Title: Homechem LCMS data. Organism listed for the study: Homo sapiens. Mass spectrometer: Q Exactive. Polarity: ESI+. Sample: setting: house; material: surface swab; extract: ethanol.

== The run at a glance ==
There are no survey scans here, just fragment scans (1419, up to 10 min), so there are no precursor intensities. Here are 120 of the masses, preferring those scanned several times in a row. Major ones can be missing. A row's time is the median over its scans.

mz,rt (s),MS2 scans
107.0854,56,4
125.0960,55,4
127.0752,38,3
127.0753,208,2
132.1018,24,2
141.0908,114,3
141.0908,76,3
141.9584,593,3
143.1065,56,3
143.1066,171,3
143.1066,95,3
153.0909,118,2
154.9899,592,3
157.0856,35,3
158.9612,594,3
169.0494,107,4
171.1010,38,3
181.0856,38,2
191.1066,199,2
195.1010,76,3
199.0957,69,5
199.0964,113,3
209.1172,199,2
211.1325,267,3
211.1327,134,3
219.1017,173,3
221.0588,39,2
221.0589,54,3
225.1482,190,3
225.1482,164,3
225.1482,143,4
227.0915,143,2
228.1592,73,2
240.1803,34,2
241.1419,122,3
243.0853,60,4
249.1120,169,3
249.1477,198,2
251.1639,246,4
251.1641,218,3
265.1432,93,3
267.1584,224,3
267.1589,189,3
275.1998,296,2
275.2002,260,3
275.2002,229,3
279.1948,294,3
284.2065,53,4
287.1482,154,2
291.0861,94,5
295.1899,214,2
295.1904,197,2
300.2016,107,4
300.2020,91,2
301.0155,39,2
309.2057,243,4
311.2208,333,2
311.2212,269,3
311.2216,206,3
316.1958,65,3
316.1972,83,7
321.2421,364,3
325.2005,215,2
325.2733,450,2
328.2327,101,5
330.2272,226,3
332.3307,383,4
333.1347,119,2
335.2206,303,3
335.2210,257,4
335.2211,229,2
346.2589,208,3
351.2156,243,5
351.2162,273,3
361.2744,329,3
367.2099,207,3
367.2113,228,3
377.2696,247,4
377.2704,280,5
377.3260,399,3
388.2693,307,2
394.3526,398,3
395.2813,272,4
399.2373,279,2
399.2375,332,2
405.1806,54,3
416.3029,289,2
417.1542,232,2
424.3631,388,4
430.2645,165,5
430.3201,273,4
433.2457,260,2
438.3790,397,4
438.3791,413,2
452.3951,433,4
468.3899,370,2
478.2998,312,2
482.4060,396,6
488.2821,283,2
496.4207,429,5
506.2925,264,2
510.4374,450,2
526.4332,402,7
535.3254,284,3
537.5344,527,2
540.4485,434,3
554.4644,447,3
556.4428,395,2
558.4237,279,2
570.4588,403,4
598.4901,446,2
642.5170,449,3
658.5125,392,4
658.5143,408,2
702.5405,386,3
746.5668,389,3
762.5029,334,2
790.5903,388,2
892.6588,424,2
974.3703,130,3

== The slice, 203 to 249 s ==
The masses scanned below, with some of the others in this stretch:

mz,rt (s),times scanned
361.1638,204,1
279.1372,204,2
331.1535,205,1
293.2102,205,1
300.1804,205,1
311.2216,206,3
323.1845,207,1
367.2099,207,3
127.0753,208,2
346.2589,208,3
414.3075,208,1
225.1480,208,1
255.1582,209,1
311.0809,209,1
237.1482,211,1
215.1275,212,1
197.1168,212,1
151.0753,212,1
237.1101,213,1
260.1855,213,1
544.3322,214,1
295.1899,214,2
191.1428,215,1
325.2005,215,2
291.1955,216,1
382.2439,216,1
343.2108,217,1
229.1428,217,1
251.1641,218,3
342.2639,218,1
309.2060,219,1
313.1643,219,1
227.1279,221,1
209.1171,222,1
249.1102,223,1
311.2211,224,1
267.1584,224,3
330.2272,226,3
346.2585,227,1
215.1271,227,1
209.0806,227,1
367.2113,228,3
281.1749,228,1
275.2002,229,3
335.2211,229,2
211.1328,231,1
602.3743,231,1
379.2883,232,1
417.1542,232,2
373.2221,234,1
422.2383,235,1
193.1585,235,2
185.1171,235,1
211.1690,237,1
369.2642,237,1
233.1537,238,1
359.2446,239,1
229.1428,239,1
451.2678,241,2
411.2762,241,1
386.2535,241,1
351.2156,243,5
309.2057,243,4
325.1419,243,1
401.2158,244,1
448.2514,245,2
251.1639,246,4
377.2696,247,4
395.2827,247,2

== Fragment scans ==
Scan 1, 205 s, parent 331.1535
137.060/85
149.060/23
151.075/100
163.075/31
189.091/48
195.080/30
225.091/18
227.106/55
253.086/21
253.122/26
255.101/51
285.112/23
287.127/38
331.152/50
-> Composition C19H23O5+; not identified further.
Assigned peaks:
- 137.060: C8H9O2+
- 149.060: C9H9O2+
- 151.075: C9H11O2+
- 163.075: C10H11O2+
- 189.091: C12H13O2+
- 195.080: C14H11O+
- 225.091: C15H13O2+
- 227.106: C15H15O2+
- 253.086: C16H13O3+
- 253.122: C17H17O2+ (C2H6O3 lost)
- 255.101: C16H15O3+ (C3H8O2 lost)
- 285.112: C17H17O4+ (C2H6O lost)
- 287.127: C17H19O4+ (C2H4O lost)
- 331.152: C19H23O5+ (precursor)

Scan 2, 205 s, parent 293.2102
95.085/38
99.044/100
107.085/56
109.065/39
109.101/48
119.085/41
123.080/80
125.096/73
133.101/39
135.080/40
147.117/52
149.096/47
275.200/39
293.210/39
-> Composition C18H29O3+; not identified further.
Assigned peaks:
- 95.085: C7H11+
- 99.044: C5H7O2+
- 107.085: C8H11+
- 109.065: C7H9O+
- 109.101: C8H13+
- 119.085: C9H11+
- 123.080: C8H11O+
- 125.096: C8H13O+
- 133.101: C10H13+
- 135.080: C9H11O+
- 147.117: C11H15+
- 149.096: C10H13O+
- 275.200: C18H27O2+ (H2O lost)
- 293.210: C18H29O3+ (precursor)

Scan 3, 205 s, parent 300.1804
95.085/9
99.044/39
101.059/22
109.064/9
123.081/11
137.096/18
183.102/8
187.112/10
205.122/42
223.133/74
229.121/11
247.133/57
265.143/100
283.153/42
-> Composition C15H26NO5+; not identified further.
Assigned peaks:
- 95.085: C7H11+
- 99.044: C5H7O2+
- 101.059: C5H9O2+
- 109.064: C7H9O+
- 123.081: C8H11O+
- 137.096: C9H13O+
- 183.102: C10H15O3+
- 187.112: C13H15O+
- 205.122: C13H17O2+
- 223.133: C13H19O3+ (C2H7NO2 lost)
- 247.133: C15H19O3+ (2 H2O + NH3 lost)
- 265.143: C15H21O4+ (H2O + NH3 lost)
- 283.153: C15H23O5+ (NH3 lost)

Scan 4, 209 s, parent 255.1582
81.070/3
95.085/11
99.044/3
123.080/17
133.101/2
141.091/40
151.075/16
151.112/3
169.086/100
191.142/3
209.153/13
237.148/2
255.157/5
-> Composition C14H23O4+; not identified further.
Assigned peaks:
- 95.085: C7H11+
- 123.080: C8H11O+
- 141.091: C8H13O2+
- 151.075: C9H11O2+
- 169.086: C9H13O3+ (C5H10O lost)
- 209.153: C13H21O2+ (CH2O2 lost)
- 255.157: C14H23O4+ (precursor)

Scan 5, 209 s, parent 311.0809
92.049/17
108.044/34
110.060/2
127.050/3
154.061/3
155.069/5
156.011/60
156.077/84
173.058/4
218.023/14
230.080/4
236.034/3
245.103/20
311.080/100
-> [M+H]+ of Sulfadimethoxine (C12H14N4O4S); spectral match. COc1cc(NS(=O)(=O)c2ccc(N)cc2)nc(OC)n1. Compound class: Benzenoids / Benzene and substituted derivatives.
Assigned peaks:
- 92.049: C6H6N+ (*c1ccc(N)cc1)
- 108.044: C6H6NO+
- 110.060: C6H8NO+
- 127.050: C5H7N2O2+
- 154.061: C6H8N3O2+ (*Nc1cc(OC)nc(OC)n1)
- 156.011: C6H6NO2S+ (*S(=O)(=O)c1ccc(N)cc1)
- 156.077: C6H10N3O2+ (*Nc1cc(OC)nc(OC)n1)
- 218.023: C6H8N3O4S+ (*S(=O)(=O)Nc1cc(OC)nc(OC)n1)
- 245.103: C12H13N4O2+ (H2O2S lost)
- 311.080: C12H15N4O4S+ (precursor)

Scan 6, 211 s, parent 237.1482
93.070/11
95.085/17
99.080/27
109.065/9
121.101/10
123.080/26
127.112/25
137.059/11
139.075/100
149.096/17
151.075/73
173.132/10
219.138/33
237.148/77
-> Composition C14H21O3+; not identified further.
Assigned peaks:
- 93.070: C7H9+
- 95.085: C7H11+
- 99.080: C6H11O+
- 109.065: C7H9O+
- 121.101: C9H13+
- 123.080: C8H11O+
- 127.112: C8H15O+
- 137.059: C8H9O2+
- 139.075: C8H11O2+ (C6H10O lost)
- 149.096: C10H13O+ (C4H8O2 lost)
- 151.075: C9H11O2+ (C5H10O lost)
- 173.132: C13H17+ (CH2O2 + H2O lost)
- 219.138: C14H19O2+ (H2O lost)
- 237.148: C14H21O3+ (precursor)

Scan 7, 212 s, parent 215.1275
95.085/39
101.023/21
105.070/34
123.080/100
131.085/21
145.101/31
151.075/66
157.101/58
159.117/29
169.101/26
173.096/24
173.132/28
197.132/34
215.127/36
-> Ion C11H19O4+, likely [M+H]+ of C11H18O4; structure open.
Assigned peaks:
- 95.085: C7H11+
- 101.023: C4H5O3+
- 105.070: C8H9+
- 123.080: C8H11O+ (C3H8O3 lost)
- 131.085: C10H11+
- 151.075: C9H11O2+
- 215.127: C11H19O4+ (precursor)

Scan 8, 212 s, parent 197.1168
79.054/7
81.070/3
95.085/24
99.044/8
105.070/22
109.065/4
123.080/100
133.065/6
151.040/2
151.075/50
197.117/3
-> Comes out with scan 7, and together they fit one molecule, C11H18O4, as [M+H]+ there and [M+H-H2O]+ here. The ion is then C11H17O3+.
Assigned peaks:
- 79.054: C6H7+
- 95.085: C7H11+
- 99.044: C5H7O2+ (C6H10O lost)
- 105.070: C8H9+ (C3H8O3 lost)
- 109.065: C7H9O+ (C4H8O2 lost)
- 123.080: C8H11O+ (C3H6O2 lost)
- 133.065: C9H9O+
- 151.075: C9H11O2+ (C2H6O lost)
- 197.117: C11H17O3+ (precursor)

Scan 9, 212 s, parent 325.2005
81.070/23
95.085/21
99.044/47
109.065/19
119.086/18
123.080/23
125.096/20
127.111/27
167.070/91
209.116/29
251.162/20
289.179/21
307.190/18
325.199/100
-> Composition C18H29O5+; not identified further.
Assigned peaks:
- 81.070: C6H9+
- 95.085: C7H11+
- 99.044: C5H7O2+
- 109.065: C7H9O+
- 119.086: C9H11+
- 123.080: C8H11O+
- 125.096: C8H13O+
- 127.111: C8H15O+
- 167.070: C9H11O3+
- 289.179: C18H25O3+ (2 H2O lost)
- 307.190: C18H27O4+ (H2O lost)
- 325.199: C18H29O5+ (precursor)

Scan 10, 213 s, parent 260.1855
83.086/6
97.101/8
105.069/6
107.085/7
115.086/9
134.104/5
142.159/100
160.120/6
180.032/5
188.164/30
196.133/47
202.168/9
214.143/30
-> Ion formula probably C13H26NO4+. Likely class: Carboxylic acids and derivatives.
Assigned peaks:
- 83.086: C6H11+
- 97.101: C7H13+
- 105.069: C8H9+
- 107.085: C8H11+
- 142.159: C9H20N+
- 188.164: C10H22NO2+ (C3H4O2 lost)
- 196.133: C11H18NO2+
- 214.143: C11H20NO3+ (C2H6O lost)

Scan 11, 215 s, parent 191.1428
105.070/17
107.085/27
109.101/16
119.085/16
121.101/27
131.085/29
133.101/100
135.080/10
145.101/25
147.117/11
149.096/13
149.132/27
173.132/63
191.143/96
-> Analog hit: b-Caryophyllene oxide | C=C1CCC2OC2(C)CCC2C1CC2(C)C | [M+H]+ | delta -30.0470 | -C2H6. (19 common, 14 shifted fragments) That gives C13H18O ([M+H]+). Treat the relationship as a lead only.
Assigned peaks:
- 105.070: C8H9+ (C5H10O lost)
- 107.085: C8H11+ (C5H8O lost)
- 109.101: C8H13+ (C5H6O lost)
- 119.085: C9H11+ (C4H8O lost)
- 121.101: C9H13+ (C4H6O lost)
- 131.085: C10H11+ (C3H8O lost)
- 133.101: C10H13+ (C3H6O lost)
- 135.080: C9H11O+ (C4H8 lost)
- 145.101: C11H13+ (C2H6O lost)
- 147.117: C11H15+ (C2H4O lost)
- 149.096: C10H13O+ (C3H6 lost)
- 149.132: C11H17+ (C2H2O lost)
- 173.132: C13H17+ (H2O lost)
- 191.143: C13H19O+ (precursor)

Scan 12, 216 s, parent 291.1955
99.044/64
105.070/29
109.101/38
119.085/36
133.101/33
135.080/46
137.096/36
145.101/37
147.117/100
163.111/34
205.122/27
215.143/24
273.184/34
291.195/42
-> Composition C18H27O3+; not identified further.
Assigned peaks:
- 99.044: C5H7O2+
- 105.070: C8H9+
- 109.101: C8H13+
- 119.085: C9H11+
- 133.101: C10H13+
- 135.080: C9H11O+
- 137.096: C9H13O+
- 145.101: C11H13+
- 147.117: C11H15+
- 163.111: C11H15O+
- 205.122: C13H17O2+ (C5H10O lost)
- 215.143: C15H19O+ (C3H8O2 lost)
- 273.184: C18H25O2+ (H2O lost)
- 291.195: C18H27O3+ (precursor)

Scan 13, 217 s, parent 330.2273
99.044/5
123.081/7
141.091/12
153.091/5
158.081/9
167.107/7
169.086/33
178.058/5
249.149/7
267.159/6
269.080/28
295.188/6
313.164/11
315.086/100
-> Composition C17H32NO5+; not identified further. This scan alone may not settle the call. Some main peaks are unassigned, so the spectrum may be mixed.

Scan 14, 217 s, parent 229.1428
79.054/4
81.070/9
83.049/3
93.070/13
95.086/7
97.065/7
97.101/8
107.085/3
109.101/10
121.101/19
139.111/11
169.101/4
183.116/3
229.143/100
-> Composition C12H21O4+; not identified further.
Assigned peaks:
- 79.054: C6H7+
- 81.070: C6H9+
- 83.049: C5H7O+
- 93.070: C7H9+
- 95.086: C7H11+
- 97.065: C6H9O+
- 97.101: C7H13+
- 107.085: C8H11+
- 109.101: C8H13+
- 121.101: C9H13+
- 139.111: C9H15O+ (C3H6O3 lost)
- 229.143: C12H21O4+ (precursor)

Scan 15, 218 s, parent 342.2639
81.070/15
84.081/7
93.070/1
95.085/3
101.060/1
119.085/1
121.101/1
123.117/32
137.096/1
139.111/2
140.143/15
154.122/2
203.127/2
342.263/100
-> Composition C19H36NO4+; not identified further. Likely class: Fatty Acyls.
Assigned peaks:
- 81.070: C6H9+
- 84.081: C5H10N+
- 95.085: C7H11+
- 121.101: C9H13+
- 123.117: C9H15+
- 139.111: C9H15O+
- 140.143: C9H18N+
- 154.122: C9H16NO+
- 203.127: C10H19O4+
- 342.263: C19H36NO4+ (precursor)

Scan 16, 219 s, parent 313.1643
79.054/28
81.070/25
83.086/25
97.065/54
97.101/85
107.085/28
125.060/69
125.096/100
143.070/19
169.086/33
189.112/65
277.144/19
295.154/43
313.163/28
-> Composition C16H25O6+; not identified further.
Assigned peaks:
- 79.054: C6H7+
- 81.070: C6H9+
- 83.086: C6H11+
- 97.065: C6H9O+
- 97.101: C7H13+
- 107.085: C8H11+
- 125.060: C7H9O2+
- 125.096: C8H13O+
- 143.070: C7H11O3+
- 169.086: C9H13O3+
- 189.112: C9H17O4+
- 277.144: C16H21O4+ (2 H2O lost)
- 295.154: C16H23O5+ (H2O lost)
- 313.163: C16H25O6+ (precursor)

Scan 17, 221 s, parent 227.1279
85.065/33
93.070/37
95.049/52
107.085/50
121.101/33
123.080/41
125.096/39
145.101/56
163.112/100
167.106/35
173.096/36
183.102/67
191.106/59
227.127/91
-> Composition C12H19O4+; not identified further.
Assigned peaks:
- 85.065: C5H9O+
- 93.070: C7H9+
- 95.049: C6H7O+
- 107.085: C8H11+
- 121.101: C9H13+
- 123.080: C8H11O+
- 125.096: C8H13O+
- 145.101: C11H13+
- 163.112: C11H15O+ (CH2O2 + H2O lost)
- 167.106: C10H15O2+ (C2H4O2 lost)
- 173.096: C12H13O+ (3 H2O lost)
- 183.102: C10H15O3+ (C2H4O lost)
- 191.106: C12H15O2+ (2 H2O lost)
- 227.127: C12H19O4+ (precursor)

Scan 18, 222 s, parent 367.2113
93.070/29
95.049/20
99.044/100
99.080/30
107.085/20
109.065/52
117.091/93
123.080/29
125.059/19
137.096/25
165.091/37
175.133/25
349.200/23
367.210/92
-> Composition C20H31O6+; not identified further. This scan alone may not settle the call.
Assigned peaks:
- 93.070: C7H9+
- 95.049: C6H7O+
- 99.044: C5H7O2+
- 99.080: C6H11O+
- 107.085: C8H11+
- 109.065: C7H9O+
- 117.091: C6H13O2+
- 123.080: C8H11O+
- 125.059: C7H9O2+
- 137.096: C9H13O+
- 165.091: C10H13O2+
- 175.133: C9H19O3+
- 349.200: C20H29O5+ (H2O lost)
- 367.210: C20H31O6+ (precursor)

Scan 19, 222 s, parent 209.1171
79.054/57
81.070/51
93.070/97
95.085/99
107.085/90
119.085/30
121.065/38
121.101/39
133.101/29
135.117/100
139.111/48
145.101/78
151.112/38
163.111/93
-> Composition C12H17O3+; not identified further.
Assigned peaks:
- 79.054: C6H7+
- 81.070: C6H9+
- 93.070: C7H9+
- 95.085: C7H11+
- 107.085: C8H11+
- 119.085: C9H11+ (C3H6O3 lost)
- 121.065: C8H9O+ (C4H8O2 lost)
- 121.101: C9H13+ (C3H4O3 lost)
- 133.101: C10H13+ (C2H4O3 lost)
- 135.117: C10H15+ (C2H2O3 lost)
- 139.111: C9H15O+ (C3H2O2 lost)
- 145.101: C11H13+ (CH2O2 + H2O lost)
- 151.112: C10H15O+ (C2H2O2 lost)
- 163.111: C11H15O+ (CH2O2 lost)

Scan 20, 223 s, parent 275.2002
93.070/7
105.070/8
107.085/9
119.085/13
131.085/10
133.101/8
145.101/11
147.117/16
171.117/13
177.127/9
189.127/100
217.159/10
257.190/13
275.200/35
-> Composition C18H27O2+; not identified further.
Assigned peaks:
- 93.070: C7H9+
- 105.070: C8H9+
- 107.085: C8H11+
- 119.085: C9H11+
- 131.085: C10H11+
- 133.101: C10H13+
- 145.101: C11H13+
- 147.117: C11H15+
- 171.117: C13H15+
- 177.127: C12H17O+ (C6H10O lost)
- 189.127: C13H17O+ (C5H10O lost)
- 217.159: C15H21O+ (C3H6O lost)
- 257.190: C18H25O+ (H2O lost)
- 275.200: C18H27O2+ (precursor)

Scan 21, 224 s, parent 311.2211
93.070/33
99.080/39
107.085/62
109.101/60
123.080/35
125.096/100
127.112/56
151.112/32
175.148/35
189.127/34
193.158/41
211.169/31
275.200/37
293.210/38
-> Composition C18H31O4+; not identified further.
Assigned peaks:
- 93.070: C7H9+
- 99.080: C6H11O+
- 107.085: C8H11+
- 109.101: C8H13+
- 123.080: C8H11O+
- 125.096: C8H13O+
- 127.112: C8H15O+
- 151.112: C10H15O+
- 175.148: C13H19+
- 193.158: C13H21O+
- 211.169: C13H23O2+
- 275.200: C18H27O2+ (2 H2O lost)
- 293.210: C18H29O3+ (H2O lost)

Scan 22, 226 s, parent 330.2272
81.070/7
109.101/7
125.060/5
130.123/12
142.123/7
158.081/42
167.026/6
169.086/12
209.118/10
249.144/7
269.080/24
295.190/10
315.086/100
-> Composition C17H32NO5+; not identified further. This scan alone may not settle the call. Some main peaks are unassigned, so the spectrum may be mixed.

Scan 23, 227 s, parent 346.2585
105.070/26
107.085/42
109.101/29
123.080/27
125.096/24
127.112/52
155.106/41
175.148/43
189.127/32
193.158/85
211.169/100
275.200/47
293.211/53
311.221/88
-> Ion C18H36NO5+, likely [M+NH4]+ of C18H32O5; structure open.
Assigned peaks:
- 105.070: C8H9+
- 107.085: C8H11+
- 109.101: C8H13+
- 123.080: C8H11O+
- 125.096: C8H13O+
- 127.112: C8H15O+
- 155.106: C9H15O2+
- 175.148: C13H19+
- 189.127: C13H17O+
- 211.169: C13H23O2+
- 275.200: C18H27O2+
- 293.211: C18H29O3+ (2 H2O + NH3 lost)
- 311.221: C18H31O4+ (H2O + NH3 lost)

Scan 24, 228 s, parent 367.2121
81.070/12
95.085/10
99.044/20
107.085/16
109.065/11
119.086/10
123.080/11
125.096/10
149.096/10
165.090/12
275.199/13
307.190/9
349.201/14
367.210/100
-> Ion formula probably C20H31O6+.
Assigned peaks:
- 81.070: C6H9+
- 95.085: C7H11+
- 99.044: C5H7O2+
- 107.085: C8H11+
- 109.065: C7H9O+
- 119.086: C9H11+
- 123.080: C8H11O+
- 125.096: C8H13O+
- 149.096: C10H13O+
- 165.090: C10H13O2+
- 307.190: C18H27O4+ (C2H4O2 lost)
- 349.201: C20H29O5+ (H2O lost)
- 367.210: C20H31O6+ (precursor)

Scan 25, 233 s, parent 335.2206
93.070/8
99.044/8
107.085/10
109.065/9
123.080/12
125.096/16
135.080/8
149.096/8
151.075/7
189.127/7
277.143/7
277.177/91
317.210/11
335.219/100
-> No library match. Formula: undetermined. Precursor loses H2O to 317.210. Small ions: 149.096 C10H13O+, 135.080 C9H11O+, 125.096 C8H13O+, 123.080 C8H11O+, 109.065 C7H9O+, 107.085 C8H11+, 99.044 C5H7O2+, 93.070 C7H9+.

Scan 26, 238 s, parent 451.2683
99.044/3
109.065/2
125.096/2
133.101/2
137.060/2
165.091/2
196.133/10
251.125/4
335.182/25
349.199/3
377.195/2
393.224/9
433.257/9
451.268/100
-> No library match. Formula: undetermined. Precursor loses H2O to 433.257. Small ions: 137.060 C8H9O2+, 133.101 C10H13+, 125.096 C8H13O+, 109.065 C7H9O+, 99.044 C5H7O2+.

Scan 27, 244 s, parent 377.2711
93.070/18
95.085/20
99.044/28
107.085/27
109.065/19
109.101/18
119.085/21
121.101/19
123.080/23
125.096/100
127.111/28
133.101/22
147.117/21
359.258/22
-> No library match. Tentative formulas, best first: C20H41O4S+, score 0.88. Top candidate: [M+H]+ of C20H40O4S. Assuming C20H41O4S+: peaks explained: 147.117 C11H15+, 133.101 C10H13+, 127.111 C8H15O+, 125.096 C8H13O+, 123.080 C8H11O+, 121.101 C9H13+, 119.085 C9H11+, 109.101 C8H13+, 109.065 C7H9O+, 107.085 C8H11+, 99.044 C5H7O2+, 95.085 C7H11+, 93.070 C7H9+.

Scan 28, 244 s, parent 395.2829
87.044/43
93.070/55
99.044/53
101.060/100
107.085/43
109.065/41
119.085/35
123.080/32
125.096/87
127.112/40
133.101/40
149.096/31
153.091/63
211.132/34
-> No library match. Formula: undetermined. Small ions: 153.091 C9H13O2+, 149.096 C10H13O+, 133.101 C10H13+, 127.112 C8H15O+, 125.096 C8H13O+, 123.080 C8H11O+, 119.085 C9H11+, 109.065 C7H9O+, 107.085 C8H11+, 101.060 C5H9O2+, 99.044 C5H7O2+, 93.070 C7H9+, 87.044 C4H7O2+.

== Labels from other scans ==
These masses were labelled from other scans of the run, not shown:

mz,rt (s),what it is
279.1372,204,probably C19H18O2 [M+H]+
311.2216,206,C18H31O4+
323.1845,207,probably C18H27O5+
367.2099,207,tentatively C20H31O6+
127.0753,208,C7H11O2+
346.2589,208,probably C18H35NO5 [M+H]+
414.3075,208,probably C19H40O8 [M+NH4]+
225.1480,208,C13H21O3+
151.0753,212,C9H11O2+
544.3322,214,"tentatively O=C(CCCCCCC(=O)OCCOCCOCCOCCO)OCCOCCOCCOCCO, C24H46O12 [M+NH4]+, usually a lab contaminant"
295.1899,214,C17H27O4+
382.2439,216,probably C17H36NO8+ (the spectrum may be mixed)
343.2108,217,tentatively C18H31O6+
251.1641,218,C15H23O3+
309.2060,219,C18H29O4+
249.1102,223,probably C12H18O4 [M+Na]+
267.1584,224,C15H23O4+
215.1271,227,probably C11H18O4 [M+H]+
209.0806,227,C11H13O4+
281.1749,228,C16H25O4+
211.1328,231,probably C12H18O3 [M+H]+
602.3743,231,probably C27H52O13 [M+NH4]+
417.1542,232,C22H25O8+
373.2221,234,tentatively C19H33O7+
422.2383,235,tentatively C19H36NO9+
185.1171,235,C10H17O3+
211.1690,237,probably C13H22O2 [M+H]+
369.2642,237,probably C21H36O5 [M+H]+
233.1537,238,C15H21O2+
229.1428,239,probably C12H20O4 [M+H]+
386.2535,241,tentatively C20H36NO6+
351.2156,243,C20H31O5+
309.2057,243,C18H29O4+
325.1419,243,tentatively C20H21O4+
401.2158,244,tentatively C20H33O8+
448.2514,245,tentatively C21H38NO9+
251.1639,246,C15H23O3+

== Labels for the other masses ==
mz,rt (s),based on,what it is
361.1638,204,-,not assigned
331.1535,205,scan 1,C19H23O5+
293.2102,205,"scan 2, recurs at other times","C18H29O3+ (perhaps background, or a peak's tail)"
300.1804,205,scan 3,C15H26NO5+
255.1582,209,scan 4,C14H23O4+
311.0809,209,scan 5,"putatively Sulfadimethoxine, C12H14N4O4S [M+H]+, often an added standard"
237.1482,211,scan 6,C14H21O3+
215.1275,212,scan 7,probably C11H18O4 [M+H]+
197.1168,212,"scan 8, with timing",probably [M+H-H2O]+ of the molecule that gives 215.1275 (C11H18O4)
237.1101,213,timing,probably [M+Na]+ of the molecule that gives 215.1275 (C11H18O4)
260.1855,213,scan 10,tentatively C13H26NO4+
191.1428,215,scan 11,probably C13H18O [M+H]+
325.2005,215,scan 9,C18H29O5+
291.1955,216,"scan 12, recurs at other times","C18H27O3+ (perhaps background, or a peak's tail)"
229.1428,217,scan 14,C12H21O4+
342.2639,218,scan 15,C19H36NO4+
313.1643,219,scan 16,C16H25O6+
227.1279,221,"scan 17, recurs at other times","C12H19O4+ (perhaps background, or a peak's tail)"
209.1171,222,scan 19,C12H17O3+
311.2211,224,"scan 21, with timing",probably [M+H-H2O]+ of the molecule that gives 346.2585 (C18H32O5)
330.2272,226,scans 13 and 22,probably C17H32NO5+ (the spectrum may be mixed)
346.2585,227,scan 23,probably C18H32O5 [M+NH4]+
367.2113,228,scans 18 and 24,probably C20H31O6+
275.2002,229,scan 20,C18H27O2+
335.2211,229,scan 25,not assigned
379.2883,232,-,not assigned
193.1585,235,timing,probably [M+H-H2O]+ of the molecule that gives 211.1690 (C13H22O2)
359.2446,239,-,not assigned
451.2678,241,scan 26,not assigned
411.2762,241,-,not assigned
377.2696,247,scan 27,not assigned
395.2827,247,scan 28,not assigned

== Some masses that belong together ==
- At 212 s, 3 masses probably come from one molecule, C11H18O4: 215.1275 [M+H]+, 237.1101 [M+Na]+ and 197.1168 [M+H-H2O]+.
- At 227 s, 2 masses probably come from one molecule, C18H32O5: 346.2585 [M+NH4]+ and 311.2211 [M+H-H2O]+.
- At 237 s, 2 masses probably come from one molecule, C13H22O2: 211.1690 [M+H]+ and 193.1585 [M+H-H2O]+.